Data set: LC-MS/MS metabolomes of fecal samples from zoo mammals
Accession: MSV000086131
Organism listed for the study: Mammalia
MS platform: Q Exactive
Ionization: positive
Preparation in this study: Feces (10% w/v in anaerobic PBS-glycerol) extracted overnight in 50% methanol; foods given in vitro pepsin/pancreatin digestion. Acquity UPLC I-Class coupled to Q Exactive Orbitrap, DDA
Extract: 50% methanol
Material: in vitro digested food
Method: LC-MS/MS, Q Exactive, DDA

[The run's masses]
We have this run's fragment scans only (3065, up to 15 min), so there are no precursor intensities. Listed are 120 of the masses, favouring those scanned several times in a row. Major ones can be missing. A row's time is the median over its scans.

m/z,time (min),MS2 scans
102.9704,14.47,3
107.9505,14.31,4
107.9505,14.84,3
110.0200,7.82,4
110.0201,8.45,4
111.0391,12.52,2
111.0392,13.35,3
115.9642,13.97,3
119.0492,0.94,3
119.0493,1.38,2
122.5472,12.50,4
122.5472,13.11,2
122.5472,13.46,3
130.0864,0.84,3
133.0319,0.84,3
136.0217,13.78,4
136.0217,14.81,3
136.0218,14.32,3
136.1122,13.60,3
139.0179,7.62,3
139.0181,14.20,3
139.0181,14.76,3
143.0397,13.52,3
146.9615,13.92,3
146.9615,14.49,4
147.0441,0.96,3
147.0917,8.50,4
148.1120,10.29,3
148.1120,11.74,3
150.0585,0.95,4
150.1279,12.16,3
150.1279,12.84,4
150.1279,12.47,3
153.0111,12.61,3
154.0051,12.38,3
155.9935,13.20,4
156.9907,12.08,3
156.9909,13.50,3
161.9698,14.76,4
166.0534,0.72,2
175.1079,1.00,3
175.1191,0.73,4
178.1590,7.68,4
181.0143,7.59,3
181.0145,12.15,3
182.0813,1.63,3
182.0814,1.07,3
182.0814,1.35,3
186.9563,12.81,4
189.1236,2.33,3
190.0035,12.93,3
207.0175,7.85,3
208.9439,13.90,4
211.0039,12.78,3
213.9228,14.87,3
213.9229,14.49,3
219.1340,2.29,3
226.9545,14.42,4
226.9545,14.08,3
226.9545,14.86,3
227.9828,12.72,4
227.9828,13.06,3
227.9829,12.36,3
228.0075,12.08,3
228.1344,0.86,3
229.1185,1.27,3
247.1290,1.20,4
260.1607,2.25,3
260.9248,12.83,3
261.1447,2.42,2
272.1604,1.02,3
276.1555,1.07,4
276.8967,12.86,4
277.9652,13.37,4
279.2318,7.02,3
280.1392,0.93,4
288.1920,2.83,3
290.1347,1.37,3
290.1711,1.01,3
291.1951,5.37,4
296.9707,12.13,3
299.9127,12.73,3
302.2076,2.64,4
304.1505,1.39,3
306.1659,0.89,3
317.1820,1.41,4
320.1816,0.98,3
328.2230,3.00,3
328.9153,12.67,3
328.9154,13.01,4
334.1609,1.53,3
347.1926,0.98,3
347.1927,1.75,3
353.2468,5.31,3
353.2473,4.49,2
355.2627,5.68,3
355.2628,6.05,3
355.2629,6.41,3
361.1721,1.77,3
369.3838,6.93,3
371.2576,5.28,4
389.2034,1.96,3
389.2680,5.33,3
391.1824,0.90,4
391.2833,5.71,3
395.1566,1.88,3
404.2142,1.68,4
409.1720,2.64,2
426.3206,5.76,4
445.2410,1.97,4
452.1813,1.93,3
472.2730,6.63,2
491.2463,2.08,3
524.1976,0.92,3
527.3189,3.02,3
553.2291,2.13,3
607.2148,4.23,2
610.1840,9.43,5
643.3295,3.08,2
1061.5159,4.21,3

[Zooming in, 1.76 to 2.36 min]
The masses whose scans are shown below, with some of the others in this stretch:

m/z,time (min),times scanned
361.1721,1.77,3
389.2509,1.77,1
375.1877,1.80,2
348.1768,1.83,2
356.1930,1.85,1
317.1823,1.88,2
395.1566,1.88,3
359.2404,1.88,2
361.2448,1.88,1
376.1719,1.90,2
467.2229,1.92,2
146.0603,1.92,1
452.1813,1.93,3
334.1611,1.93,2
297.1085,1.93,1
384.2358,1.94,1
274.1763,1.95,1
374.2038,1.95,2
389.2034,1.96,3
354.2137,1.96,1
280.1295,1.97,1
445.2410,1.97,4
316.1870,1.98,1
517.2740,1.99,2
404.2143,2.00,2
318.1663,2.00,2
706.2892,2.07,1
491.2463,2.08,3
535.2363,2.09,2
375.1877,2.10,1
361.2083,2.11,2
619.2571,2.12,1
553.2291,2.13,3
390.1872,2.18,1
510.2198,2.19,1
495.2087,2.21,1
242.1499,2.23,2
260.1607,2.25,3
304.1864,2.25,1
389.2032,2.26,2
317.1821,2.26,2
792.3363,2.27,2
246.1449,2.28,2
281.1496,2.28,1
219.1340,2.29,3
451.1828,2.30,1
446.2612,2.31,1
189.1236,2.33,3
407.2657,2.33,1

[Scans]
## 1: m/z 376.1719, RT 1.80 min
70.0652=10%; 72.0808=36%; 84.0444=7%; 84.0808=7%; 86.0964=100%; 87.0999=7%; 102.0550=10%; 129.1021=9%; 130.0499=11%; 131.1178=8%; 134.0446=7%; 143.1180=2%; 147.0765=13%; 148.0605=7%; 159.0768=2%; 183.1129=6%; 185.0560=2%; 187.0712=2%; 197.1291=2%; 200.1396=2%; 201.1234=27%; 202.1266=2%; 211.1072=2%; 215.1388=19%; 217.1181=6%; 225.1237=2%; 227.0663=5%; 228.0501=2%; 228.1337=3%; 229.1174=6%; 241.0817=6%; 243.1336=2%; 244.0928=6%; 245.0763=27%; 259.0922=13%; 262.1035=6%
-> Fragment formulas: 259.0922 C10H15N2O6+, 245.0763 C9H13N2O6+, 215.1388 C10H19N2O3+, 201.1234 C9H17N2O3+, 86.0964 C5H12N+, 72.0808 C4H10N+. [M+H]+ of C15H25N3O8; a weak lead is Ile-Glu-Asp, CCC(C)C(N)C(=O)NC(CCC(=O)O)C(=O)NC(CC(=O)O)C(=O)O or something close to it. Confidence 0.52.
Ranked candidates for C15H25N3O8 [M+H]+:
Ile-Glu-Asp, CCC(C)C(N)C(=O)NC(CCC(=O)O)C(=O)NC(CC(=O)O)C(=O)O: 0.33
Leu-Glu-Asp, CC(C)CC(N)C(=O)NC(CCC(=O)O)C(=O)NC(CC(=O)O)C(=O)O: 0.05
not listed: 0.62

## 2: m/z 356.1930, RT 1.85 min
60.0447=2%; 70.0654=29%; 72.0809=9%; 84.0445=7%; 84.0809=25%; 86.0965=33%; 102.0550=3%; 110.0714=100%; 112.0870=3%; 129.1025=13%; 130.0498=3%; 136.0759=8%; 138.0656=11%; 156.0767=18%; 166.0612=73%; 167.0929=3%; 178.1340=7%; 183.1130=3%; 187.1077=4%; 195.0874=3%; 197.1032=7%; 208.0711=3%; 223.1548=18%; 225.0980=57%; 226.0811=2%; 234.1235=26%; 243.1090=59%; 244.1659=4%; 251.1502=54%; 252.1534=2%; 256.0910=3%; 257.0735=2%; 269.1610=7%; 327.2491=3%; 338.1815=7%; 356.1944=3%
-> Assigned product ions: 243.1090 C9H15N4O4+, 166.0612 C7H8N3O2+, 110.0714 C5H8N3+. [M+H]+ of C15H25N5O5; a weak lead is CC(C)CC(N)C(=O)NC(Cc1cnc[nH]1)C(=O)NC(CO)C(=O)O or something close to it. Confidence 0.52. Class: Polypeptides.
Ranked candidates for C15H25N5O5 [M+H]+:
CC(C)CC(N)C(=O)NC(Cc1cnc[nH]1)C(=O)NC(CO)C(=O)O: 0.24
not listed: 0.76

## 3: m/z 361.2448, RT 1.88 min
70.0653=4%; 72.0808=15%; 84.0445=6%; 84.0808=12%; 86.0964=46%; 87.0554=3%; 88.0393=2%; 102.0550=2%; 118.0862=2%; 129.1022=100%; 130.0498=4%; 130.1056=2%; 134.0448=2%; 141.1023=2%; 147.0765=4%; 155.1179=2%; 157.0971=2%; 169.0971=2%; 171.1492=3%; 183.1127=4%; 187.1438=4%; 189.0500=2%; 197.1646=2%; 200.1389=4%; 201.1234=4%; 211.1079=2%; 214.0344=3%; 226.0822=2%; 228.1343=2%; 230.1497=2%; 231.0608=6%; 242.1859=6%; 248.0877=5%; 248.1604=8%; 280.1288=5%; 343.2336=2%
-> Peaks explained: 129.1022 C6H13N2O+, 86.0964 C5H12N+, 72.0808 C4H10N+. [M+H]+ of C16H32N4O5; a weak lead is Leu-Lys-Thr, CC(C)CC(N)C(=O)NC(CCCCN)C(=O)NC(C(=O)O)C(C)O or something close to it. Confidence 0.50.

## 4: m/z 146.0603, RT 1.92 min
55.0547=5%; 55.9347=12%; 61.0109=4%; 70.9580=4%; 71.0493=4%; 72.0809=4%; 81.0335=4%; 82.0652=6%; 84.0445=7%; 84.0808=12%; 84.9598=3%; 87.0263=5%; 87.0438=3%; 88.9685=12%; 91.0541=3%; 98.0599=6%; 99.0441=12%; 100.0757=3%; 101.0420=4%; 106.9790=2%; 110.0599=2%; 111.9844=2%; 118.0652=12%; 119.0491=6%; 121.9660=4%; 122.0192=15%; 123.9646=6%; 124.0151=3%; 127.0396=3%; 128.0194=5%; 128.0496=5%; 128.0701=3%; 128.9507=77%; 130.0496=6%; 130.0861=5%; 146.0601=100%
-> Precursor loses CO to 118.0652. Tentative composition C9H8NO+. The call may need more than this one scan. Some main peaks are unassigned, so the spectrum may be mixed.

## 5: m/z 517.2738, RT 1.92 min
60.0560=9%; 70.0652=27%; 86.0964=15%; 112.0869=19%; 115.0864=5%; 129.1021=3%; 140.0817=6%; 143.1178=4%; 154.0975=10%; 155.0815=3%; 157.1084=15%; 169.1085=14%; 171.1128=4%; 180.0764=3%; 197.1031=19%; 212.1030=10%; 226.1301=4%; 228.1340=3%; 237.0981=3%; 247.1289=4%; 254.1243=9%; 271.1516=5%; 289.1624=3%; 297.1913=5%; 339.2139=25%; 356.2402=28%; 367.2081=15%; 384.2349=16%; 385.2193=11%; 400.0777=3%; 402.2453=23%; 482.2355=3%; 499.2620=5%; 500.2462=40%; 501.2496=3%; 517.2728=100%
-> Precursor loses NH3 to 500.2462, H2O to 499.2620. Fragments with one fitting formula: 169.1085 C7H13N4O+, 157.1084 C6H13N4O+, 112.0869 C5H10N3+, 86.0964 C5H12N+, 70.0652 C4H8N+. Tentative formulas, best first: C20H37N8O8+ 0.24; C23H38N6NaO6+ 0.09. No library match.

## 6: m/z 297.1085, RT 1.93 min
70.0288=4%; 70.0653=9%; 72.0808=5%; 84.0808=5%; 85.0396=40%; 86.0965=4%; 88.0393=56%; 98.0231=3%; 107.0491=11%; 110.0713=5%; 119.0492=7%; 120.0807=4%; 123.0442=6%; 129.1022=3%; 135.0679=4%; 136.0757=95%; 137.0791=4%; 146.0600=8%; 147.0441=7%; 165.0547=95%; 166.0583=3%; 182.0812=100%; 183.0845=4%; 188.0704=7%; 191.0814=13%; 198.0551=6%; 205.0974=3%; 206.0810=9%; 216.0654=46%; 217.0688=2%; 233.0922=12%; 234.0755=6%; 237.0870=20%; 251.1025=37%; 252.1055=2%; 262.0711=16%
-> Precursor loses H2O + NH3 to 262.0711, CH2O2 to 251.1025, C2H4O2 to 237.0870, CH2O2 + H2O to 233.0922. Fragments: 182.0812 C9H12NO3+, 136.0757 C8H10NO+. [M+H]+ of C13H16N2O6; probably Aspartyltyrosine, NC(CC(=O)O)C(=O)NC(Cc1ccc(O)cc1)C(=O)O or a near isomer. Confidence 0.72.

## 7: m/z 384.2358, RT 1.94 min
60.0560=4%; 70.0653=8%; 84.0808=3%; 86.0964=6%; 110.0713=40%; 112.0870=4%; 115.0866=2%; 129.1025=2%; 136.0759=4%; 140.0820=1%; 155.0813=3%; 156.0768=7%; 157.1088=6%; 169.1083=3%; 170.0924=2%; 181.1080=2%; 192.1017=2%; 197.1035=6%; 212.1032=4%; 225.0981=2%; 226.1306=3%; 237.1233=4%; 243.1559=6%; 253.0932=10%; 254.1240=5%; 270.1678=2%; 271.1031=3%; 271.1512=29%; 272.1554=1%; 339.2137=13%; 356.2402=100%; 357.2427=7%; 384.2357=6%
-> Precursor loses CO to 356.2402, CH3NO to 339.2137. Tentative composition C16H30N7O4+. This ion alone may not settle the call. Confidence 0.51.

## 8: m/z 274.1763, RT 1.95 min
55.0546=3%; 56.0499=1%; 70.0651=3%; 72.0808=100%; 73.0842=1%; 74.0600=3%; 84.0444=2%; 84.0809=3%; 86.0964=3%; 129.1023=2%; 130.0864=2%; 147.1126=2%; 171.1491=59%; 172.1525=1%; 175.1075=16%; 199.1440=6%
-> [M+H]+ of C12H23N3O4; a weak lead is Val-Val-Gly, CC(C)C(N)C(=O)NC(C(=O)NCC(=O)O)C(C)C or something close to it. Confidence 0.59.

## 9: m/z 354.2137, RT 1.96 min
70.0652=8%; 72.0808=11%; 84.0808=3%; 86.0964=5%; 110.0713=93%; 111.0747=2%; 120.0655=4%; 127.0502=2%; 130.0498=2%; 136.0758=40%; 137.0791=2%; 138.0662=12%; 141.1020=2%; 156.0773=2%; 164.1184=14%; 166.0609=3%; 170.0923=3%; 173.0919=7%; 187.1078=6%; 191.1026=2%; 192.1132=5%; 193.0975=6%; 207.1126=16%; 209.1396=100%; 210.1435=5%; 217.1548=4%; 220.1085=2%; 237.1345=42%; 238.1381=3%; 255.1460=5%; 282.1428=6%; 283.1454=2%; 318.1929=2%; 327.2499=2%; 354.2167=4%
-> Fragments: 209.1396 C10H17N4O+, 110.0713 C5H8N3+. [M+H]+ of C16H27N5O4; a weak lead is CC(C)C(NC(=O)C(NC(=O)C(N)Cc1cnc[nH]1)C(C)C)C(=O)O or something close to it. Confidence 0.65.

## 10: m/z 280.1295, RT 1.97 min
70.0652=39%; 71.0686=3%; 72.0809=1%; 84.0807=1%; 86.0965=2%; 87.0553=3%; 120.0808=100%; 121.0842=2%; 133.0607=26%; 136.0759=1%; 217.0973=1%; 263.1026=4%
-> Peaks explained: 120.0808 C8H10N+, 70.0652 C4H8N+. [M+H]+ of C13H17N3O4; a weak lead is Phe-Asn, NC(=O)CC(NC(=O)C(N)Cc1ccccc1)C(=O)O or something close to it. Confidence 0.58.

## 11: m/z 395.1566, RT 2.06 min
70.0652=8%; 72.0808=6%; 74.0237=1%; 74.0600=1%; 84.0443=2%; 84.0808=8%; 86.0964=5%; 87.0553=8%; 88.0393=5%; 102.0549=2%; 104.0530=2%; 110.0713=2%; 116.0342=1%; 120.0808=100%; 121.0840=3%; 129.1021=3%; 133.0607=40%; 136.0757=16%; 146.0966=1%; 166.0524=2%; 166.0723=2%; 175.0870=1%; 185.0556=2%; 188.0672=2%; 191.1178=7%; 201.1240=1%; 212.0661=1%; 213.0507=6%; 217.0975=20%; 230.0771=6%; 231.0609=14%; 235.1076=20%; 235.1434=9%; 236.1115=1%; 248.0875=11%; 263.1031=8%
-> Peaks explained: 235.1076 C12H15N2O3+, 133.0607 C4H9N2O3+, 120.0808 C8H10N+. [M+H]+ of C17H22N4O7; a weak lead is Phe-Asp-Asn, NC(=O)CC(NC(=O)C(CC(=O)O)NC(=O)C(N)Cc1ccccc1)C(=O)O or something close to it. Confidence 0.69.

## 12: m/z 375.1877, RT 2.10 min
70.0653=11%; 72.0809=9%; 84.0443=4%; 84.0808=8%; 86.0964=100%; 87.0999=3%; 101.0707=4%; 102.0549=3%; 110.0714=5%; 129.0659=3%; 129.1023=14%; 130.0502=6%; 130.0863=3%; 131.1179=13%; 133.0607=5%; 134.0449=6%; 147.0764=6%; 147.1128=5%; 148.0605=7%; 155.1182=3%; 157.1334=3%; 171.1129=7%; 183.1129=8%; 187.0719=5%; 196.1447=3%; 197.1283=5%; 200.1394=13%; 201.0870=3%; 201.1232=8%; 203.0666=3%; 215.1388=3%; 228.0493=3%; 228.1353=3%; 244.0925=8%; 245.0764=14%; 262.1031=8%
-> Assigned product ions: 245.0764 C9H13N2O6+, 129.1023 C6H13N2O+, 86.0964 C5H12N+. [M+H]+ of C15H26N4O7; a weak lead is Ile-Asp-Gln, CCC(C)C(N)C(=O)NC(CC(=O)O)C(=O)NC(CCC(N)=O)C(=O)O or something close to it. Confidence 0.51.

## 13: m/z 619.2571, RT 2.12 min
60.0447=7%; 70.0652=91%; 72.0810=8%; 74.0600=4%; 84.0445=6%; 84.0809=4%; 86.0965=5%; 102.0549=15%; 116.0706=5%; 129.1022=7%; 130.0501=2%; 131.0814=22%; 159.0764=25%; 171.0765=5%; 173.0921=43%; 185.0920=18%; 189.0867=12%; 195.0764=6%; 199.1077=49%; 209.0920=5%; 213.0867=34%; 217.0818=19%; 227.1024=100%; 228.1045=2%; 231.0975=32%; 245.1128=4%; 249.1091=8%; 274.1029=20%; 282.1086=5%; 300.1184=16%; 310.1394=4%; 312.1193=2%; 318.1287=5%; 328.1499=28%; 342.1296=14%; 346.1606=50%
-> Peaks explained: 346.1606 C14H24N3O7+, 227.1024 C10H15N2O4+, 70.0652 C4H8N+. Tentative composition C24H39N6O13+. Confidence 0.55.
Ranked candidates for C24H38N6O13 [M+H]+:
CC(NC(=O)C(CO)NC(=O)C(NC(=O)C(CCC(=O)O)NC(=O)C1CCCN1)C(C)O)C(=O)NC(CC(=O)O)C(=O)O (in silico): 0.10
CC(NC(=O)C(CCC(=O)O)NC(=O)C1CCCN1)C(=O)NC(CO)C(=O)NC(CC(=O)O)C(=O)NC(C(=O)O)C(C)O (in silico): 0.03
not listed: 0.87

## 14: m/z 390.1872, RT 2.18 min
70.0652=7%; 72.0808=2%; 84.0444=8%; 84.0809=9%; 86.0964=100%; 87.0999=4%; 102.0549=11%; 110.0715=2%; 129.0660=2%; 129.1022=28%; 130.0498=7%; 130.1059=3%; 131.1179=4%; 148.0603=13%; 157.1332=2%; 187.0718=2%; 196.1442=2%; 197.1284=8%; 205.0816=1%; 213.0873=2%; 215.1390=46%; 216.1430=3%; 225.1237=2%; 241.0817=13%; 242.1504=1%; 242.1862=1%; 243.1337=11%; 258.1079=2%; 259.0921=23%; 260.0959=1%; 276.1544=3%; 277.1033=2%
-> [M+H]+ of C16H27N3O8; a weak lead is Leu-Glu-Glu, CC(C)CC(N)C(=O)NC(CCC(=O)O)C(=O)NC(CCC(=O)O)C(=O)O or something close to it. This scan alone may not settle the call. Confidence 0.51.
Ranked candidates for C16H27N3O8 [M+H]+:
Leu-Glu-Glu, CC(C)CC(N)C(=O)NC(CCC(=O)O)C(=O)NC(CCC(=O)O)C(=O)O: 0.33
Ile-Glu-Glu, CCC(C)C(N)C(=O)NC(CCC(=O)O)C(=O)NC(CCC(=O)O)C(=O)O: 0.04
not listed: 0.63

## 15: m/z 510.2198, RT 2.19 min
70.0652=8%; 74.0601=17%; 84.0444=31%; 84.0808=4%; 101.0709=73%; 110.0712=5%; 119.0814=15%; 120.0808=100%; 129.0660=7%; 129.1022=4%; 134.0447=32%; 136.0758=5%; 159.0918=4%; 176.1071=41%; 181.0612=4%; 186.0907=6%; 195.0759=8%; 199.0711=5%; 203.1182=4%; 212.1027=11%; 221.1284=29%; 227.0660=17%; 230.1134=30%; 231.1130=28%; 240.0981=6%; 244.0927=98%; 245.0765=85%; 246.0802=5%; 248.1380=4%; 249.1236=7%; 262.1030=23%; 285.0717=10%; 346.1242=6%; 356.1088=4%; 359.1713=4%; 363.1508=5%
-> Fragments with one fitting formula: 120.0808 C8H10N+, 119.0814 C4H11N2O2+, 101.0709 C4H9N2O+, 84.0444 C4H6NO+, 74.0601 C3H8NO+. Tentative formulas, best first: C22H32N5O9+ 0.12. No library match.

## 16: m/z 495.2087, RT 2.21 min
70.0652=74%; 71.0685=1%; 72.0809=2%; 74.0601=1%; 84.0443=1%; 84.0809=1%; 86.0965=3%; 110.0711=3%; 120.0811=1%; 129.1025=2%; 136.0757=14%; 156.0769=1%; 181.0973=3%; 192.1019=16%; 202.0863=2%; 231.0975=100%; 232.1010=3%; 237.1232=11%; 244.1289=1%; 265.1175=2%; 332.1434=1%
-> Peaks explained: 231.0975 C9H15N2O5+, 70.0652 C4H8N+. Tentative composition C22H31N4O9+. Confidence 0.75.
Ranked candidates for C22H30N4O9 [M+H]+:
CC(O)C(N)C(=O)NC(Cc1ccc(O)cc1)C(=O)N1CCCC1C(=O)NC(CC(=O)O)C(=O)O (in silico): 0.08
CC(O)C(NC(=O)C(N)Cc1ccc(O)cc1)C(=O)N1CCCC1C(=O)NC(CC(=O)O)C(=O)O (in silico): 0.04
not listed: 0.88

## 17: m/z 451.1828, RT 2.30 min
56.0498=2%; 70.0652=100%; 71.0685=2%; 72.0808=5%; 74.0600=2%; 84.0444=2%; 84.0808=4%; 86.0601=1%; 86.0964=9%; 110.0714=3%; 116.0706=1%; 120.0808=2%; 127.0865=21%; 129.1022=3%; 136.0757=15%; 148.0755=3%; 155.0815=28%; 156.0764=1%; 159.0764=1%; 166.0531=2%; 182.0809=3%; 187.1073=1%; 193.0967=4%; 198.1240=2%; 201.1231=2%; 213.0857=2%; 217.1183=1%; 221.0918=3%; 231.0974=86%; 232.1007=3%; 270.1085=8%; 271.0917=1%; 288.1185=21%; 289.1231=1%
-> Fragments: 231.0974 C9H15N2O5+, 155.0815 C7H11N2O2+, 127.0865 C6H11N2O+, 70.0652 C4H8N+. C20H27N4O8+; most likely C20H26N4O8 as [M+H]+. No structure assigned. Confidence 0.80.
Ranked candidates for C20H26N4O8 [M+H]+:
NC(Cc1ccc(O)cc1)C(=O)NCC(=O)N1CCCC1C(=O)NC(CC(=O)O)C(=O)O (in silico): 0.10
NCC(=O)NC(Cc1ccc(O)cc1)C(=O)N1CCCC1C(=O)NC(CC(=O)O)C(=O)O (in silico): 0.05
not listed: 0.85

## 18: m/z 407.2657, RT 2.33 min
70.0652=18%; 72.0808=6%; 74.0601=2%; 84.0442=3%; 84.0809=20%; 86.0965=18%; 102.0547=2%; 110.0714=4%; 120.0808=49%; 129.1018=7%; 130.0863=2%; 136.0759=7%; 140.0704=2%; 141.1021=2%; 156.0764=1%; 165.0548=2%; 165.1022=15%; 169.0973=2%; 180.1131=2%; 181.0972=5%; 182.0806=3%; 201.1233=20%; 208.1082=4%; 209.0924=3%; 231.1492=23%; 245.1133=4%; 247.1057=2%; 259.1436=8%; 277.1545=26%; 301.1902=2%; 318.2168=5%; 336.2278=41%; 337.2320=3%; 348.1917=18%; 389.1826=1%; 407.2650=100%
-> Precursor loses C3H9N to 348.1917. Fragments with one fitting formula: 165.1022 C9H13N2O+, 120.0808 C8H10N+, 86.0965 C5H12N+, 84.0809 C5H10N+, 70.0652 C4H8N+. Tentative formulas, best first: C21H35N4O4+ 0.32. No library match.

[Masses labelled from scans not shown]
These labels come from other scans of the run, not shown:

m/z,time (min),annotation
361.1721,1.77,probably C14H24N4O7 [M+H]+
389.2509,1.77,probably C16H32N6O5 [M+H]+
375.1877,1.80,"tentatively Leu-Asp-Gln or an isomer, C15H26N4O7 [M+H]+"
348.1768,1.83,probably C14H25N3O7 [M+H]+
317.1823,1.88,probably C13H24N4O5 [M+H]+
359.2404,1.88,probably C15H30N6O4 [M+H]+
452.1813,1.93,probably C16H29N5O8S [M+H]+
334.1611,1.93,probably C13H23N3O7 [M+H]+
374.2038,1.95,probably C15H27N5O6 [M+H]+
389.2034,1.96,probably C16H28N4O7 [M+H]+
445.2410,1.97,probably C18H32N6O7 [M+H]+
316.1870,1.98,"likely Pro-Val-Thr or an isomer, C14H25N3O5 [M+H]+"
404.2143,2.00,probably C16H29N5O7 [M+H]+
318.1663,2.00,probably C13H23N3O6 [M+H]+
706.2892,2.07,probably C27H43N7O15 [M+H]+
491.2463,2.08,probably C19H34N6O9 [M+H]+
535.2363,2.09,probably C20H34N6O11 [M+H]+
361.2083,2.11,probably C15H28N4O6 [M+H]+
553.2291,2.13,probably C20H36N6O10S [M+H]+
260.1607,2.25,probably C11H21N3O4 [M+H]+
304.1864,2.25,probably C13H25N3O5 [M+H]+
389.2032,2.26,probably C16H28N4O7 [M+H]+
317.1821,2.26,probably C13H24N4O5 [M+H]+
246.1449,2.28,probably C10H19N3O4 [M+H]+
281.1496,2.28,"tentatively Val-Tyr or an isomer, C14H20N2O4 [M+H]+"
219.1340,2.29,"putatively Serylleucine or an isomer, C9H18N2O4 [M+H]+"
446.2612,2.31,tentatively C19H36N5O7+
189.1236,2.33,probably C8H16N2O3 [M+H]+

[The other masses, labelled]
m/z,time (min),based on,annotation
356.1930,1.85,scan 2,"tentatively CC(C)CC(N)C(=O)NC(Cc1cnc[nH]1)C(=O)NC(CO)C(=O)O or an isomer, C15H25N5O5 [M+H]+"
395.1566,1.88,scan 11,"tentatively Phe-Asp-Asn or an isomer, C17H22N4O7 [M+H]+"
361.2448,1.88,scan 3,"tentatively Leu-Lys-Thr or an isomer, C16H32N4O5 [M+H]+"
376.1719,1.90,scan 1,"tentatively Ile-Glu-Asp or an isomer, C15H25N3O8 [M+H]+"
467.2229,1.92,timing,probably [M+Na]+ of the molecule that gives 445.2410 (C18H32N6O7)
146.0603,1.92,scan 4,tentatively C9H8NO+ (the spectrum may be mixed)
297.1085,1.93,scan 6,"likely Aspartyltyrosine or an isomer, C13H16N2O6 [M+H]+"
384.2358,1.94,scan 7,tentatively C16H30N7O4+
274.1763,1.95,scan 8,"tentatively Val-Val-Gly or an isomer, C12H23N3O4 [M+H]+"
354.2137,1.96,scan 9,"tentatively CC(C)C(NC(=O)C(NC(=O)C(N)Cc1cnc[nH]1)C(C)C)C(=O)O or an isomer, C16H27N5O4 [M+H]+"
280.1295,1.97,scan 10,"tentatively Phe-Asn or an isomer, C13H17N3O4 [M+H]+"
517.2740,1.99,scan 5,unknown
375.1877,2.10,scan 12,"tentatively Ile-Asp-Gln or an isomer, C15H26N4O7 [M+H]+"
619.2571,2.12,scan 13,tentatively C24H39N6O13+
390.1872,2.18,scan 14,"tentatively Leu-Glu-Glu or an isomer, C16H27N3O8 [M+H]+"
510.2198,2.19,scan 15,unknown
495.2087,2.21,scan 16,tentatively C22H31N4O9+
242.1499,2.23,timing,probably [M+H-H2O]+ of the molecule that gives 260.1607 (C11H21N3O4)
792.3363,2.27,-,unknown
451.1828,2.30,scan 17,probably C20H26N4O8 [M+H]+
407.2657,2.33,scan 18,unknown

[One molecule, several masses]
- At 1.97 min, 2 masses probably come from one molecule, C18H32N6O7: 445.2410 [M+H]+ and 467.2229 [M+Na]+.
- At 2.25 min, 2 masses probably come from one molecule, C11H21N3O4: 260.1607 [M+H]+ and 242.1499 [M+H-H2O]+.